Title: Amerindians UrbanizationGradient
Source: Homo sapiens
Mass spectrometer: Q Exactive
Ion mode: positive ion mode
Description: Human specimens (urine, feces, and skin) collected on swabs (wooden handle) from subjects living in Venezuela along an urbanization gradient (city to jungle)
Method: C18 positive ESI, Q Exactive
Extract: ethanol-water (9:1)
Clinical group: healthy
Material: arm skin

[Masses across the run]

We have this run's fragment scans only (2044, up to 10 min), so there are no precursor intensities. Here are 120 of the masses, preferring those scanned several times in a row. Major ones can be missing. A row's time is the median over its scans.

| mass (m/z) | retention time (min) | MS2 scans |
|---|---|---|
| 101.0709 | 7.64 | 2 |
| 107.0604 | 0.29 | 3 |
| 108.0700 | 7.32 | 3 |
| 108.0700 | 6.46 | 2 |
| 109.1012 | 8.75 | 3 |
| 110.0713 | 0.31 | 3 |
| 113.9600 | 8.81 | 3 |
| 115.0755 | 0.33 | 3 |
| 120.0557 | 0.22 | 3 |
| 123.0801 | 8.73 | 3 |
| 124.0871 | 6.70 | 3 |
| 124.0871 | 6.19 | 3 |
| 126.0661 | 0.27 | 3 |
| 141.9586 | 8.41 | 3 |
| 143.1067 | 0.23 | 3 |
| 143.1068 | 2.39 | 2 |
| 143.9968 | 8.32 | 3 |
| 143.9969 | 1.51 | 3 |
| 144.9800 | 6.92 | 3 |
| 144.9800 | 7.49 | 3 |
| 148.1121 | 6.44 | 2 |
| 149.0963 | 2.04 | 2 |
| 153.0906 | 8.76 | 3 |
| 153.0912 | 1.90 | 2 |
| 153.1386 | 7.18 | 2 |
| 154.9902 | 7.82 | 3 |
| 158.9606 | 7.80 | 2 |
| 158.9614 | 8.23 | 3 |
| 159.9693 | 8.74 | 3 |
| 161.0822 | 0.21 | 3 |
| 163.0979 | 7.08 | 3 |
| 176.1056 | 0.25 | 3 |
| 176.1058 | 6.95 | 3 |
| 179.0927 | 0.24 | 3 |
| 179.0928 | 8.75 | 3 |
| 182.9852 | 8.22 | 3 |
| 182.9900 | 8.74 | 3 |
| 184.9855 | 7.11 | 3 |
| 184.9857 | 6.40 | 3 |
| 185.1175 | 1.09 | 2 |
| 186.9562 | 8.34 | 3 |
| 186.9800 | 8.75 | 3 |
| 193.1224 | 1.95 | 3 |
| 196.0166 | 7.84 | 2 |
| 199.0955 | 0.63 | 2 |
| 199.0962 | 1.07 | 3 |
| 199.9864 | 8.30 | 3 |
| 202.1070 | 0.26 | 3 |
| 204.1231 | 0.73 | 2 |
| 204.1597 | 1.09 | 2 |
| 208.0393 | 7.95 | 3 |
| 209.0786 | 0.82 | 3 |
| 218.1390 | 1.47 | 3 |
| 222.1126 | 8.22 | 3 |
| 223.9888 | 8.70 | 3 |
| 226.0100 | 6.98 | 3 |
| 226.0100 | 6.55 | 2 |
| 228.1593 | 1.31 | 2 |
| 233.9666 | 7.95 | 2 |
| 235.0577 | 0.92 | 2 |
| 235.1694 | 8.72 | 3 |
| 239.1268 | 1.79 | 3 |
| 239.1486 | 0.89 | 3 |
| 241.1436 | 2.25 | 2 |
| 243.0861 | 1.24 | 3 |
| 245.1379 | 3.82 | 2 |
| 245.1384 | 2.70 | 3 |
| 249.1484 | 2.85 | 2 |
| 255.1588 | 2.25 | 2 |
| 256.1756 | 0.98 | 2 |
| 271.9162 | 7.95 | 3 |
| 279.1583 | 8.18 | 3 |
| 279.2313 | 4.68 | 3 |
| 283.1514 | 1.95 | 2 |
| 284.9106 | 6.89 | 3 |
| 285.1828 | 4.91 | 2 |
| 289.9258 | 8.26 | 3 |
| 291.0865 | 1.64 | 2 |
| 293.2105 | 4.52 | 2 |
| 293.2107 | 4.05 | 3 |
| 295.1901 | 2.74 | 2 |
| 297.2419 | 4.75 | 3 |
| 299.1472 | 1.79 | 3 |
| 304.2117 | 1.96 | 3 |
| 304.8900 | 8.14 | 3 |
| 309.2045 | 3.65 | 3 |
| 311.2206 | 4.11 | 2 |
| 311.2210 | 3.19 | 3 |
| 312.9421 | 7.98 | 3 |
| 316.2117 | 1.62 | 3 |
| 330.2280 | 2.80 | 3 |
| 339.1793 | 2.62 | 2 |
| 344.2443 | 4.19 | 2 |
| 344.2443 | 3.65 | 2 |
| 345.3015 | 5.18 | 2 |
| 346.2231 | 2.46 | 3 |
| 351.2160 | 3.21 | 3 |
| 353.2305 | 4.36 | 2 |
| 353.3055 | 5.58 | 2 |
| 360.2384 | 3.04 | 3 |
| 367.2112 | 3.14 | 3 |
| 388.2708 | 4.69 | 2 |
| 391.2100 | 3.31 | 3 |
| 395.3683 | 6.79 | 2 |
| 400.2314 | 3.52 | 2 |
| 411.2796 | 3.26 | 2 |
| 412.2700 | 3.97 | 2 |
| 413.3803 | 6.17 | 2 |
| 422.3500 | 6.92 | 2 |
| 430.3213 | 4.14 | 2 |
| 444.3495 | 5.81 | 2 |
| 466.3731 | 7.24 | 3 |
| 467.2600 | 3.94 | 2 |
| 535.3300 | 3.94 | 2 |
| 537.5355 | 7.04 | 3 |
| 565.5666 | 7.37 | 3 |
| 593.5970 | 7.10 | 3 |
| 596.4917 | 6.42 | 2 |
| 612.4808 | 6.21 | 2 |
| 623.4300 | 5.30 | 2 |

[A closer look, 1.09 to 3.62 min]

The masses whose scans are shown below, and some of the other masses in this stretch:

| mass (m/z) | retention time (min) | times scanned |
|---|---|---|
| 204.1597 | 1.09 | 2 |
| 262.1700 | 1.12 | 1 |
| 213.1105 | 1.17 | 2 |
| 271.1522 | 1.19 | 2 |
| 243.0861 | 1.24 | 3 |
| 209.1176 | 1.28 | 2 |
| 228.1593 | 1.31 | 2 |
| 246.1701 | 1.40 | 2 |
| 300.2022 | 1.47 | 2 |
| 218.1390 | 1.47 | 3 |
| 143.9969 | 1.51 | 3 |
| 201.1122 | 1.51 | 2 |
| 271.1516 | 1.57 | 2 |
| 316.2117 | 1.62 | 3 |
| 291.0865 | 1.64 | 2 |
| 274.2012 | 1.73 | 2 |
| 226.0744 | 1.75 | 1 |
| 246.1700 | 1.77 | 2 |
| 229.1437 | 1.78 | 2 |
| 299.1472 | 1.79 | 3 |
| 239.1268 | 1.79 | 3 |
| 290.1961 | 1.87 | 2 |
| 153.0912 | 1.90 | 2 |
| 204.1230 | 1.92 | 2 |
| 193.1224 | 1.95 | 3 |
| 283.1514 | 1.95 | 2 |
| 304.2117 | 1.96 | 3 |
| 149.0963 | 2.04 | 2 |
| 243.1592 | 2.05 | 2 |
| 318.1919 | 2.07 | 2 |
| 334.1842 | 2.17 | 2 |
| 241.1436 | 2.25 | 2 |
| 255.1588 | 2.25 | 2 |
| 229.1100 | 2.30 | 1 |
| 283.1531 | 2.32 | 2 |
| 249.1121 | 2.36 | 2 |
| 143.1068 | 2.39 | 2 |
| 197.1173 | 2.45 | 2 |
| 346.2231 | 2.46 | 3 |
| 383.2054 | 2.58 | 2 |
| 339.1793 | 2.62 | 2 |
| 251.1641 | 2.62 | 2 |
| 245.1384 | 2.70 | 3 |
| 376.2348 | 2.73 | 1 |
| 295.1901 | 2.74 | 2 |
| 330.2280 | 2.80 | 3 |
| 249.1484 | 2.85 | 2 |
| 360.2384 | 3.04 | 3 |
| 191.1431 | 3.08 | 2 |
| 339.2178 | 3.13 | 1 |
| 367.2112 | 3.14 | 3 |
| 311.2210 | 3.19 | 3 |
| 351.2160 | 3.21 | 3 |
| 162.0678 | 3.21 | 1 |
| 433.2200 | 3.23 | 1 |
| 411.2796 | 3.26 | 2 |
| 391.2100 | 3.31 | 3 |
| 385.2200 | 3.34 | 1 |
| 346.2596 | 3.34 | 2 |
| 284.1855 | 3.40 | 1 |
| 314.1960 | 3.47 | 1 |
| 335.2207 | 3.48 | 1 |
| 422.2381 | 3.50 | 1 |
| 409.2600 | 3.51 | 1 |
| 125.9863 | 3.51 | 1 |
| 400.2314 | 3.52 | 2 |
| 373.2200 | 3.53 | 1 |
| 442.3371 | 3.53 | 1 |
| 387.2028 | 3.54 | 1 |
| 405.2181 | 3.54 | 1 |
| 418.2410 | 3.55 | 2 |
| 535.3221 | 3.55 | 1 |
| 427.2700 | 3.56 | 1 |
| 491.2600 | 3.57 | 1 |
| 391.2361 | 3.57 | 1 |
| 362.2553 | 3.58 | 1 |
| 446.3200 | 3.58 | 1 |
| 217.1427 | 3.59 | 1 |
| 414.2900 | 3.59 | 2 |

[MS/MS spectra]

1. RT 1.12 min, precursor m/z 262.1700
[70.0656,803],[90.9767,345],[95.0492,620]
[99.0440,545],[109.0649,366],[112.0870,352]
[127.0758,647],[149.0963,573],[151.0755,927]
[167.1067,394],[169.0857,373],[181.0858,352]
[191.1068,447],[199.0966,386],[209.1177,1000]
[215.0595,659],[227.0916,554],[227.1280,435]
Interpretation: Small ions: 70.0656 C4H8N+. Commonly read as 70.0656 (proline immonium), though other structures fit. No formula scored well. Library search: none.

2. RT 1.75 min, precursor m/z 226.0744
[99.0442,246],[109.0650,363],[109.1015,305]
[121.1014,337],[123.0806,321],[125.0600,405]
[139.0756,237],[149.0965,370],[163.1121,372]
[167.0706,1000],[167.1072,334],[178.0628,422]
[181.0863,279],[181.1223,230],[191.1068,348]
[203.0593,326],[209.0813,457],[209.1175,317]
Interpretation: Small ions: 109.1015 C8H13+. No formula scored well. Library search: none.

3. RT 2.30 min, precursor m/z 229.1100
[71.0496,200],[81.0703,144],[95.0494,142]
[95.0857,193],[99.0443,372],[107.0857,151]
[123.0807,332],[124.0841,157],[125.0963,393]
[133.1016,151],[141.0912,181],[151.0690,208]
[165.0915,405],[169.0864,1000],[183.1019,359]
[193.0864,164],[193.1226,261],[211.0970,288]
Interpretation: Small ions: 107.0857 C8H11+, 95.0857 C7H11+, 81.0703 C6H9+, 71.0496 C4H7O+. No formula scored well. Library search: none.

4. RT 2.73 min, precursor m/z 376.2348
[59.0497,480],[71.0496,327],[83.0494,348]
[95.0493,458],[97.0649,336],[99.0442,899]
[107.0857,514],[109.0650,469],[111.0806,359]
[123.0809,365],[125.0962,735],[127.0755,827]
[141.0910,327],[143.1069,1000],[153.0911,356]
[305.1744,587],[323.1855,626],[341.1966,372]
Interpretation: Ion formula probably C18H34NO7+. Another ion of the same compound would help confirm this.
Peak assignments: 59.0497 C3H7O+; 71.0496 C4H7O+; 83.0494 C5H7O+; 95.0493 C6H7O+; 97.0649 C6H9O+; 99.0442 C5H7O2+; 107.0857 C8H11+; 109.0650 C7H9O+; 111.0806 C7H11O+; 127.0755 C7H11O2+; 141.0910 C8H13O2+; 143.1069 C8H15O2+; 153.0911 C9H13O2+; 305.1744 C18H25O4+; 323.1855 C18H27O5+ (loss of 2 H2O + NH3); 341.1966 C18H29O6+ (loss of H2O + NH3)

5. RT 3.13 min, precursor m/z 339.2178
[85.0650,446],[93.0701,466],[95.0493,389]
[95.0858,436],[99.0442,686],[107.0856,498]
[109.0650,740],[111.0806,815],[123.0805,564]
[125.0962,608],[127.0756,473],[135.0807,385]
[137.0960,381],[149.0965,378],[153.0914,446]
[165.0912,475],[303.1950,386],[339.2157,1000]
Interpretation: The ion is C19H31O5+.
Peak assignments: 85.0650 C5H9O+; 93.0701 C7H9+; 95.0493 C6H7O+; 95.0858 C7H11+; 99.0442 C5H7O2+; 107.0856 C8H11+; 109.0650 C7H9O+; 111.0806 C7H11O+; 127.0756 C7H11O2+; 137.0960 C9H13O+; 149.0965 C10H13O+; 153.0914 C9H13O2+; 165.0912 C10H13O2+; 303.1950 C19H27O3+ (loss of 2 H2O); 339.2157 C19H31O5+ precursor

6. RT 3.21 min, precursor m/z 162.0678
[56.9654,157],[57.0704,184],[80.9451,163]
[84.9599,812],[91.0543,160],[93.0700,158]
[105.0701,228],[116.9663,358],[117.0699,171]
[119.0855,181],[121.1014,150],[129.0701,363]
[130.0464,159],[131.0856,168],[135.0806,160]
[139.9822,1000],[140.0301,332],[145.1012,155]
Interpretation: Small ions: 129.0701 C10H9+, 117.0699 C9H9+, 105.0701 C8H9+, 93.0700 C7H9+, 91.0543 C7H7+, 57.0704 C4H9+. Commonly read as 91.0543 (benzyl or tropylium), though other structures fit. No formula scored well. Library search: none.

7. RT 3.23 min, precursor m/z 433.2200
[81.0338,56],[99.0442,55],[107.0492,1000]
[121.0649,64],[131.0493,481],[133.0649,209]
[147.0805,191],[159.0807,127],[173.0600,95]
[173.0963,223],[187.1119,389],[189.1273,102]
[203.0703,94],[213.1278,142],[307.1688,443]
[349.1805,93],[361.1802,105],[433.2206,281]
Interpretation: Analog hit: 2-[1,7-bis(4-hydroxyphenyl)heptan-3-yloxy]-6-(hydroxymethyl)oxane-3,4,5-triol | OCC1OC(OC(CCCCc2ccc(O)cc2)CCc2ccc(O)cc2)C(O)C(O)C1O | [M+H]+ | delta -30.0106 | -CH2O. Likely C24H32O7, observed as [M+H]+. The scaffold is a hypothesis.
Peak assignments: 107.0492 C7H7O+; 121.0649 C8H9O+; 131.0493 C9H7O+; 133.0649 C9H9O+; 147.0805 C10H11O+; 159.0807 C11H11O+; 173.0600 C11H9O2+; 173.0963 C12H13O+; 187.1119 C13H15O+; 189.1273 C13H17O+; 203.0703 C12H11O3+; 213.1278 C15H17O+; 307.1688 C21H23O2+; 349.1805 C23H25O3+; 433.2206 C24H33O7+ precursor

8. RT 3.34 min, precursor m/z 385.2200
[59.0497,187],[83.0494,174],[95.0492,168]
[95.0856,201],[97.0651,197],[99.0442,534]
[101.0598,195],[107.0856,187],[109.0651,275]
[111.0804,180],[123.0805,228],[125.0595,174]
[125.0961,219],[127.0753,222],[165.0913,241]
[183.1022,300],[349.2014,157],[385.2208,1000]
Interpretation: The ion is C20H33O7+. Another ion of the same compound would help confirm this.
Peak assignments: 59.0497 C3H7O+; 83.0494 C5H7O+; 95.0492 C6H7O+; 95.0856 C7H11+; 97.0651 C6H9O+; 99.0442 C5H7O2+; 101.0598 C5H9O2+; 107.0856 C8H11+; 109.0651 C7H9O+; 111.0804 C7H11O+; 125.0595 C7H9O2+; 127.0753 C7H11O2+; 165.0913 C10H13O2+; 183.1022 C10H15O3+; 349.2014 C20H29O5+ (loss of 2 H2O); 385.2208 C20H33O7+ precursor

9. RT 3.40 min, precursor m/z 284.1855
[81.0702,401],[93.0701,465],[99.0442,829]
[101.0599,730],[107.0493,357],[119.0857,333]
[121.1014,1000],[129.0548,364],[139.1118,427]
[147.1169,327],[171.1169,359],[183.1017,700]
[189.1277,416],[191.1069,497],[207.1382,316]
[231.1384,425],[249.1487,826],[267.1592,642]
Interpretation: Ion C15H26NO4+, likely [M+NH4]+ of C15H22O4; structure open.
Peak assignments: 81.0702 C6H9+; 93.0701 C7H9+; 99.0442 C5H7O2+; 101.0599 C5H9O2+; 107.0493 C7H7O+; 119.0857 C9H11+; 129.0548 C6H9O3+; 139.1118 C9H15O+; 147.1169 C11H15+; 171.1169 C13H15+; 183.1017 C10H15O3+; 189.1277 C13H17O+; 191.1069 C12H15O2+; 207.1382 C13H19O2+ (loss of C2H7NO2); 231.1384 C15H19O2+ (loss of 2 H2O + NH3); 249.1487 C15H21O3+ (loss of H2O + NH3); 267.1592 C15H23O4+ (loss of NH3)

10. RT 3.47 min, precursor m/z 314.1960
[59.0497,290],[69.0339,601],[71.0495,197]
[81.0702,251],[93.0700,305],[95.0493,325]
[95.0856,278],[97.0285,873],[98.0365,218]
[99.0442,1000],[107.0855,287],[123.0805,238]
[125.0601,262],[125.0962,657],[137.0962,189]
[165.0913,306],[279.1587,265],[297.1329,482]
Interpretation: Ion C16H28NO5+, likely [M+NH4]+ of C16H24O5; structure open.
Peak assignments: 59.0497 C3H7O+; 69.0339 C4H5O+; 71.0495 C4H7O+; 81.0702 C6H9+; 93.0700 C7H9+; 95.0493 C6H7O+; 95.0856 C7H11+; 97.0285 C5H5O2+; 99.0442 C5H7O2+; 107.0855 C8H11+; 125.0601 C7H9O2+; 137.0962 C9H13O+; 165.0913 C10H13O2+; 279.1587 C16H23O4+ (loss of H2O + NH3)

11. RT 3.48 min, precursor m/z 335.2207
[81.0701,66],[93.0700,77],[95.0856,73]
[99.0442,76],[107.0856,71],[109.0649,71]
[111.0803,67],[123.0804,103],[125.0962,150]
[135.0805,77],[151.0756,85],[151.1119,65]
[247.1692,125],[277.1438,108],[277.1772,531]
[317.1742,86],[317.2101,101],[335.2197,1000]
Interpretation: Losses from the precursor: H2O to 317.2101. Small ions: 107.0856 C8H11+, 95.0856 C7H11+, 93.0700 C7H9+, 81.0701 C6H9+. No formula scored well. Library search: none.

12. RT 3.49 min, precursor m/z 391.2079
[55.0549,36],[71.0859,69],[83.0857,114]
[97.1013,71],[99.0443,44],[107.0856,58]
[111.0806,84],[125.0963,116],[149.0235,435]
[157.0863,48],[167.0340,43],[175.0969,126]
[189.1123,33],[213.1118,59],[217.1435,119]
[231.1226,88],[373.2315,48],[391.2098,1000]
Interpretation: Ion formula probably C20H32NaO6+. A better scan would help confirm this.
Peak assignments: 55.0549 C4H7+; 71.0859 C5H11+; 83.0857 C6H11+; 97.1013 C7H13+; 99.0443 C5H7O2+; 107.0856 C8H11+; 111.0806 C7H11O+; 149.0235 C8H5O3+; 157.0863 C8H13O3+; 167.0340 C8H7O4+; 175.0969 C8H15O4+; 189.1123 C9H17O4+; 213.1118 C11H17O4+; 217.1435 C11H21O4+; 231.1226 C11H19O5+; 391.2098 C20H32NaO6+ precursor

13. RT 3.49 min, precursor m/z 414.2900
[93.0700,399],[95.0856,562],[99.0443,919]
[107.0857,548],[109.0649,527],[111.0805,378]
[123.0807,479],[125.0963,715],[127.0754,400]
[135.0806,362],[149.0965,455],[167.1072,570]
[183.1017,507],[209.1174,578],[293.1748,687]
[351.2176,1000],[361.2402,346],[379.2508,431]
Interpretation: Small ions: 107.0857 C8H11+, 95.0856 C7H11+, 93.0700 C7H9+. No formula scored well. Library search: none.

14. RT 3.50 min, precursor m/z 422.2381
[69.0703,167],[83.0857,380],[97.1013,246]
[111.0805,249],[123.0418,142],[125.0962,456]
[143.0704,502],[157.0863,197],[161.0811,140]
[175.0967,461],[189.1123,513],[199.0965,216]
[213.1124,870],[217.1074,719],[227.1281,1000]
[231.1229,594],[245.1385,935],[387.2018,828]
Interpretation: Ion formula probably C19H36NO9+.
Peak assignments: 69.0703 C5H9+; 83.0857 C6H11+; 97.1013 C7H13+; 111.0805 C7H11O+; 143.0704 C7H11O3+; 157.0863 C8H13O3+; 161.0811 C7H13O4+; 175.0967 C8H15O4+; 189.1123 C9H17O4+; 199.0965 C10H15O4+; 213.1124 C11H17O4+; 217.1074 C10H17O5+; 227.1281 C12H19O4+; 231.1229 C11H19O5+; 245.1385 C12H21O5+; 387.2018 C19H31O8+ (loss of H2O + NH3)

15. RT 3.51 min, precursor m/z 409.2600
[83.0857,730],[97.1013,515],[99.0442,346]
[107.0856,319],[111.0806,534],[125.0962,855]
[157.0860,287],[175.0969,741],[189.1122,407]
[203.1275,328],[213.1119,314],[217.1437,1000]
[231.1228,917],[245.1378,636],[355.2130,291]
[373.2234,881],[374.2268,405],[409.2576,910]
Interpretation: Small ions: 107.0856 C8H11+, 97.1013 C7H13+, 83.0857 C6H11+. No formula scored well. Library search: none.

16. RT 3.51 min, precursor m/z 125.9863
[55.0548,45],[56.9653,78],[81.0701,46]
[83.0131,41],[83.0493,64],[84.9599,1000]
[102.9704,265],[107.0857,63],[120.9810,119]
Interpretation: Reads as calcium adduct ion (CaC3H4NO2+).

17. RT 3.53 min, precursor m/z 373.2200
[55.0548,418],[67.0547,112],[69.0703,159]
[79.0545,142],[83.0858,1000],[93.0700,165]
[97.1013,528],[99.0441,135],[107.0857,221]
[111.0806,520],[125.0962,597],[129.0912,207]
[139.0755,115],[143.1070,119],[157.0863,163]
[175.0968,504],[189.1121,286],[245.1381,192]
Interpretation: Ion formula probably C19H33O7+.
Peak assignments: 55.0548 C4H7+; 67.0547 C5H7+; 69.0703 C5H9+; 79.0545 C6H7+; 83.0858 C6H11+; 93.0700 C7H9+; 97.1013 C7H13+; 99.0441 C5H7O2+; 107.0857 C8H11+; 111.0806 C7H11O+; 129.0912 C7H13O2+; 139.0755 C8H11O2+; 143.1070 C8H15O2+; 157.0863 C8H13O3+; 175.0968 C8H15O4+; 189.1121 C9H17O4+; 245.1381 C12H21O5+

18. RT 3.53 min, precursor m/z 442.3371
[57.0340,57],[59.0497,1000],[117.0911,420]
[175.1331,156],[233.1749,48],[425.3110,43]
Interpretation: Likely PPG (7), CC(O)COC(C)COC(C)COC(C)COC(C)COC(C)COC(C)CO (C21H44O8, [M+NH4]+).
Peak assignments: 57.0340 C3H5O+; 59.0497 C3H7O+; 117.0911 C6H13O2+; 175.1331 C9H19O3+; 233.1749 C12H25O4+; 425.3110 C21H45O8+ (loss of NH3)
Candidates for C21H44O8 [M+NH4]+, with the chance of each: PPG (7), CC(O)COC(C)COC(C)COC(C)COC(C)COC(C)COC(C)CO (71%); CC(O)COCC(C)OCC(C)OCC(C)OCC(C)OCC(C)OCC(C)O (5%); not listed (24%)

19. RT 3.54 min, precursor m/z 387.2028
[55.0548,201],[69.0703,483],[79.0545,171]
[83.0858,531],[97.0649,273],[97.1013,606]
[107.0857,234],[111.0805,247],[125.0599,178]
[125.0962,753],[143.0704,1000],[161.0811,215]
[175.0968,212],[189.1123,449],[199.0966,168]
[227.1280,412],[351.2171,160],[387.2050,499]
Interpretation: Ion C19H31O8+, likely [M+H]+ of C19H30O8; structure open.
Peak assignments: 55.0548 C4H7+; 69.0703 C5H9+; 79.0545 C6H7+; 83.0858 C6H11+; 97.0649 C6H9O+; 97.1013 C7H13+; 107.0857 C8H11+; 111.0805 C7H11O+; 125.0599 C7H9O2+; 143.0704 C7H11O3+; 161.0811 C7H13O4+; 175.0968 C8H15O4+; 189.1123 C9H17O4+; 199.0966 C10H15O4+; 227.1280 C12H19O4+; 387.2050 C19H31O8+ precursor

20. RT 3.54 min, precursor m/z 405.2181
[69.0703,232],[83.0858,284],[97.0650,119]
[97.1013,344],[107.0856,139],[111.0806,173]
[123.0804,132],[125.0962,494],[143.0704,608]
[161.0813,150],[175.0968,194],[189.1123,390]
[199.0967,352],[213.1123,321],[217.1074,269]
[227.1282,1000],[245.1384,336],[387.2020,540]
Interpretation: Small ions: 107.0856 C8H11+, 97.1013 C7H13+, 83.0858 C6H11+, 69.0703 C5H9+. No formula scored well. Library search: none.

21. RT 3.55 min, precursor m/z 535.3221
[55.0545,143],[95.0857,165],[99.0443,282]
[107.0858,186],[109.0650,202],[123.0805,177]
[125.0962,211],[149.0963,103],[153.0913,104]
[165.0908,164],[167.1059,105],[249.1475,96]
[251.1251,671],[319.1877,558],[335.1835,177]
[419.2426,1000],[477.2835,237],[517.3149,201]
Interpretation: Small ions: 107.0858 C8H11+, 95.0857 C7H11+, 55.0545 C4H7+. Tentative formulas, best first: C25H47N2O10+, score 0.41. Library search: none.

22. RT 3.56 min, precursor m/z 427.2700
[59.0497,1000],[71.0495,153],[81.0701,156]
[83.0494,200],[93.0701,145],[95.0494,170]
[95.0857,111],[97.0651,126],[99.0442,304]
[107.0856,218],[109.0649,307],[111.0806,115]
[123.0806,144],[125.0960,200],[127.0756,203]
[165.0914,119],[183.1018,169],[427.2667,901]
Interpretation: Tentative formulas, best first: C23H39O7+, score 0.55; C24H35N4O3+, score 0.09. Assuming C23H39O7+: fragment formulas: 183.1018 C10H15O3+, 165.0914 C10H13O2+, 127.0756 C7H11O2+, 111.0806 C7H11O+, 109.0649 C7H9O+, 107.0856 C8H11+, 99.0442 C5H7O2+, 97.0651 C6H9O+, 95.0857 C7H11+, 95.0494 C6H7O+, 93.0701 C7H9+, 83.0494 C5H7O+, 81.0701 C6H9+, 71.0495 C4H7O+, 59.0497 C3H7O+. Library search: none.

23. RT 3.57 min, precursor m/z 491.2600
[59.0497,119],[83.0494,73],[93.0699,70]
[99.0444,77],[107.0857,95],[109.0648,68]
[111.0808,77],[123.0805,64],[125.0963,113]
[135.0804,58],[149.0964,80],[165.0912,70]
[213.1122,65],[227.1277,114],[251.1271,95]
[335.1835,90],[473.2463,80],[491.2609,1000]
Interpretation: Ion C25H40NaO8+, likely [M+Na]+ of C25H40O8; structure open.
Peak assignments: 59.0497 C3H7O+; 83.0494 C5H7O+; 93.0699 C7H9+; 99.0444 C5H7O2+; 107.0857 C8H11+; 109.0648 C7H9O+; 111.0808 C7H11O+; 149.0964 C10H13O+; 165.0912 C10H13O2+; 213.1122 C11H17O4+; 227.1277 C12H19O4+; 335.1835 C17H28NaO5+; 491.2609 C25H40NaO8+ precursor

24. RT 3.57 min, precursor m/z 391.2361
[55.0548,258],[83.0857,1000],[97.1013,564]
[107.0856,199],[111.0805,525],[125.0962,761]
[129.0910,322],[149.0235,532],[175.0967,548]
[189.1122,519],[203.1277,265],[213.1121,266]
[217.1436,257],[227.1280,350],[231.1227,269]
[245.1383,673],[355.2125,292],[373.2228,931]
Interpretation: Ion formula probably C19H35O8+.
Peak assignments: 55.0548 C4H7+; 83.0857 C6H11+; 97.1013 C7H13+; 107.0856 C8H11+; 111.0805 C7H11O+; 129.0910 C7H13O2+; 149.0235 C8H5O3+; 175.0967 C8H15O4+; 189.1122 C9H17O4+; 203.1277 C10H19O4+; 213.1121 C11H17O4+; 217.1436 C11H21O4+; 227.1280 C12H19O4+; 231.1227 C11H19O5+; 245.1383 C12H21O5+; 355.2125 C19H31O6+ (loss of 2 H2O); 373.2228 C19H33O7+ (loss of H2O)

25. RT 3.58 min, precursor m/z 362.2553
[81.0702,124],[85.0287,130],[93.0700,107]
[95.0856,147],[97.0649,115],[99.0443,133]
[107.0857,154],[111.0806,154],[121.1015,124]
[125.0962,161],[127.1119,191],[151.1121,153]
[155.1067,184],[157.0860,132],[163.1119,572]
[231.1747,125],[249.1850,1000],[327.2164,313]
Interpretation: Ion C18H36NO6+, likely [M+NH4]+ of C18H32O6; structure open.
Peak assignments: 81.0702 C6H9+; 85.0287 C4H5O2+; 93.0700 C7H9+; 95.0856 C7H11+; 97.0649 C6H9O+; 99.0443 C5H7O2+; 107.0857 C8H11+; 111.0806 C7H11O+; 127.1119 C8H15O+; 151.1121 C10H15O+; 155.1067 C9H15O2+; 157.0860 C8H13O3+; 163.1119 C11H15O+; 231.1747 C16H23O+; 249.1850 C16H25O2+; 327.2164 C18H31O5+ (loss of H2O + NH3)

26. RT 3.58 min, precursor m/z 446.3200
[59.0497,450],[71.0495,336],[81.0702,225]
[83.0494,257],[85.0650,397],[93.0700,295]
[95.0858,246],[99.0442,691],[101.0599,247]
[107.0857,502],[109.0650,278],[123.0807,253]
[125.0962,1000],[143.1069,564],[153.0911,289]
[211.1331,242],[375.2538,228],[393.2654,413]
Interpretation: Small ions: 107.0857 C8H11+, 95.0858 C7H11+, 93.0700 C7H9+, 81.0702 C6H9+, 71.0495 C4H7O+, 59.0497 C3H7O+. No formula scored well. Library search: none.

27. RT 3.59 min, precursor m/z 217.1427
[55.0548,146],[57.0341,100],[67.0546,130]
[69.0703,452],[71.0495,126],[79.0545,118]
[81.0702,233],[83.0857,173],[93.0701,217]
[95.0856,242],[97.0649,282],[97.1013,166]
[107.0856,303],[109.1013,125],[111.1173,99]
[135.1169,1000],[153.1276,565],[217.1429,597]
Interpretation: Likely Undecanedioic acid, O=C(O)CCCCCCCCCC(=O)O (C11H20O4, [M+H]+).
Peak assignments: 55.0548 C4H7+; 57.0341 C3H5O+; 67.0546 C5H7+; 69.0703 C5H9+; 71.0495 C4H7O+; 79.0545 C6H7+; 81.0702 C6H9+; 83.0857 C6H11+; 93.0701 C7H9+; 95.0856 C7H11+; 97.0649 C6H9O+; 97.1013 C7H13+; 107.0856 C8H11+; 109.1013 C8H13+; 111.1173 C8H15+; 135.1169 C10H15+; 153.1276 C10H17O+ (loss of CH2O2 + H2O); 217.1429 C11H21O4+ precursor
Candidates for C11H20O4 [M+H]+, with the chance of each: Undecanedioic acid, O=C(O)CCCCCCCCCC(=O)O (87%); not listed (13%)

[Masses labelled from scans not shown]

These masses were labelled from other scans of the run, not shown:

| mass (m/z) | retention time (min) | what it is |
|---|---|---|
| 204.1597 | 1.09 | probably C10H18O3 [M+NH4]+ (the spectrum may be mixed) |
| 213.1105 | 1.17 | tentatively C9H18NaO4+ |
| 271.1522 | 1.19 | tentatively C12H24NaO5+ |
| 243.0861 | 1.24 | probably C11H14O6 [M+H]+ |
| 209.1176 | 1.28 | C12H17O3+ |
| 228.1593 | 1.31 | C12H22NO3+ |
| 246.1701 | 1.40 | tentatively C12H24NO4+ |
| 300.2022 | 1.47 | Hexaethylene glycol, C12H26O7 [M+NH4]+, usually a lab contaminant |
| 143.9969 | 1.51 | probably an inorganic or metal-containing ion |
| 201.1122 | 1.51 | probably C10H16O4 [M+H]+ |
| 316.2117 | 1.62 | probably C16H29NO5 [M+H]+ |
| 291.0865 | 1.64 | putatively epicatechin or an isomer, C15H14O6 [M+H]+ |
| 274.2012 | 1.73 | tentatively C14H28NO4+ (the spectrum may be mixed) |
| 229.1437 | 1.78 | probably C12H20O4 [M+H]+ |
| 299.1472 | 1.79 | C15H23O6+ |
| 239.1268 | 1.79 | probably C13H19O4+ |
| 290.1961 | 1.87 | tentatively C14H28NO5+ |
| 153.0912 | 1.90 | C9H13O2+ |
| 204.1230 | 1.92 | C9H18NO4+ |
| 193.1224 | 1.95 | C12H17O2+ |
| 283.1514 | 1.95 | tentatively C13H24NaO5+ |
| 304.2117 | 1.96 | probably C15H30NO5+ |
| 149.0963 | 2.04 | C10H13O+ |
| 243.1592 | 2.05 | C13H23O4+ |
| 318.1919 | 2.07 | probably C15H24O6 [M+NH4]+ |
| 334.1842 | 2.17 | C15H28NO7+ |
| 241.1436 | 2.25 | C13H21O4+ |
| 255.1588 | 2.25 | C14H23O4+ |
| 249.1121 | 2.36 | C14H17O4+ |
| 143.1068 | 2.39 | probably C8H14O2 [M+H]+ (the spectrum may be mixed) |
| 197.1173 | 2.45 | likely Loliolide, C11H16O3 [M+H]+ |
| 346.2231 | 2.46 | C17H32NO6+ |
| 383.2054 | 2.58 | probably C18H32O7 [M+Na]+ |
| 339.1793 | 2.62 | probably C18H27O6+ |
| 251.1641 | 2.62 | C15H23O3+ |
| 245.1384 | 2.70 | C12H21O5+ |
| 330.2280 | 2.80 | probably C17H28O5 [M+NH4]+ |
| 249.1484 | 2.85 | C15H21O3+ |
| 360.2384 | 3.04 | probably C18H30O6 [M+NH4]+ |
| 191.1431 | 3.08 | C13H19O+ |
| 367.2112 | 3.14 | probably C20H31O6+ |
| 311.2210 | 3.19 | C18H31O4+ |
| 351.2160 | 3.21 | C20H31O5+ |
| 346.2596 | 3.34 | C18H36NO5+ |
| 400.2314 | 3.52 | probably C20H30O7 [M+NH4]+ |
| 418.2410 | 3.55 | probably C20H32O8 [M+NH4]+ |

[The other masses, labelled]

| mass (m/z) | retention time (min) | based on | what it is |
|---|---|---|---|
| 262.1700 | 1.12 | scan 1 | unknown |
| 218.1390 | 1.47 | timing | probably [M+NH4]+ of the molecule that gives 201.1122 (C10H16O4) |
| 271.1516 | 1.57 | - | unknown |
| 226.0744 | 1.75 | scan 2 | unknown |
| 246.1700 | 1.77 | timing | probably [M+NH4]+ of the molecule that gives 229.1437 (C12H20O4) |
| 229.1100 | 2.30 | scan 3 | unknown |
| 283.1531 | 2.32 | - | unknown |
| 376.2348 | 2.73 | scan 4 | tentatively C18H34NO7+ |
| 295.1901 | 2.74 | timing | probably [M+H-H2O]+ of the molecule that gives 330.2280 (C17H28O5) |
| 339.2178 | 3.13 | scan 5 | C19H31O5+ |
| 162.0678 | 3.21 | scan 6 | unknown |
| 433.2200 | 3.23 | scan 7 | probably C24H32O7 [M+H]+ |
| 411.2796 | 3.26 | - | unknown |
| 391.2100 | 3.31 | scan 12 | tentatively C20H32NaO6+ |
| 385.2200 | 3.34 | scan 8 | probably C20H33O7+ |
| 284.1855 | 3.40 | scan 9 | probably C15H22O4 [M+NH4]+ |
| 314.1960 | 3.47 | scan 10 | probably C16H24O5 [M+NH4]+ |
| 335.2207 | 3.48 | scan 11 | unknown |
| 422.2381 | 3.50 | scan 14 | tentatively C19H36NO9+ |
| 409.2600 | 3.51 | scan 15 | unknown |
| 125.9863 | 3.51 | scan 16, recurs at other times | probably a calcium adduct ion (perhaps background, or a peak's tail) |
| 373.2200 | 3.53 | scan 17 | tentatively C19H33O7+ |
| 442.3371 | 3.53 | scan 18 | likely PPG (7), C21H44O8 [M+NH4]+, usually a lab contaminant |
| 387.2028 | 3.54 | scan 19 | probably C19H30O8 [M+H]+ |
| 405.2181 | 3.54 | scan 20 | unknown |
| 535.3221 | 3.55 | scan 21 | unknown |
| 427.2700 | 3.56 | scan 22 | unknown |
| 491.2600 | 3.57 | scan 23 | probably C25H40O8 [M+Na]+ |
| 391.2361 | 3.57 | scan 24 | tentatively C19H35O8+ |
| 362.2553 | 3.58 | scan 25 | probably C18H32O6 [M+NH4]+ |
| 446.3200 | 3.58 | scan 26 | unknown |
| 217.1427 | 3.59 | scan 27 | likely Undecanedioic acid, C11H20O4 [M+H]+ |
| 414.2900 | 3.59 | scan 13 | unknown |

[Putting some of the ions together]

- At 1.51 min, 2 masses probably come from one molecule, C10H16O4: 201.1122 [M+H]+ and 218.1390 [M+NH4]+.
- At 1.78 min, 2 masses probably come from one molecule, C12H20O4: 229.1437 [M+H]+ and 246.1700 [M+NH4]+.
- At 2.80 min, 2 masses probably come from one molecule, C17H28O5: 330.2280 [M+NH4]+ and 295.1901 [M+H-H2O]+.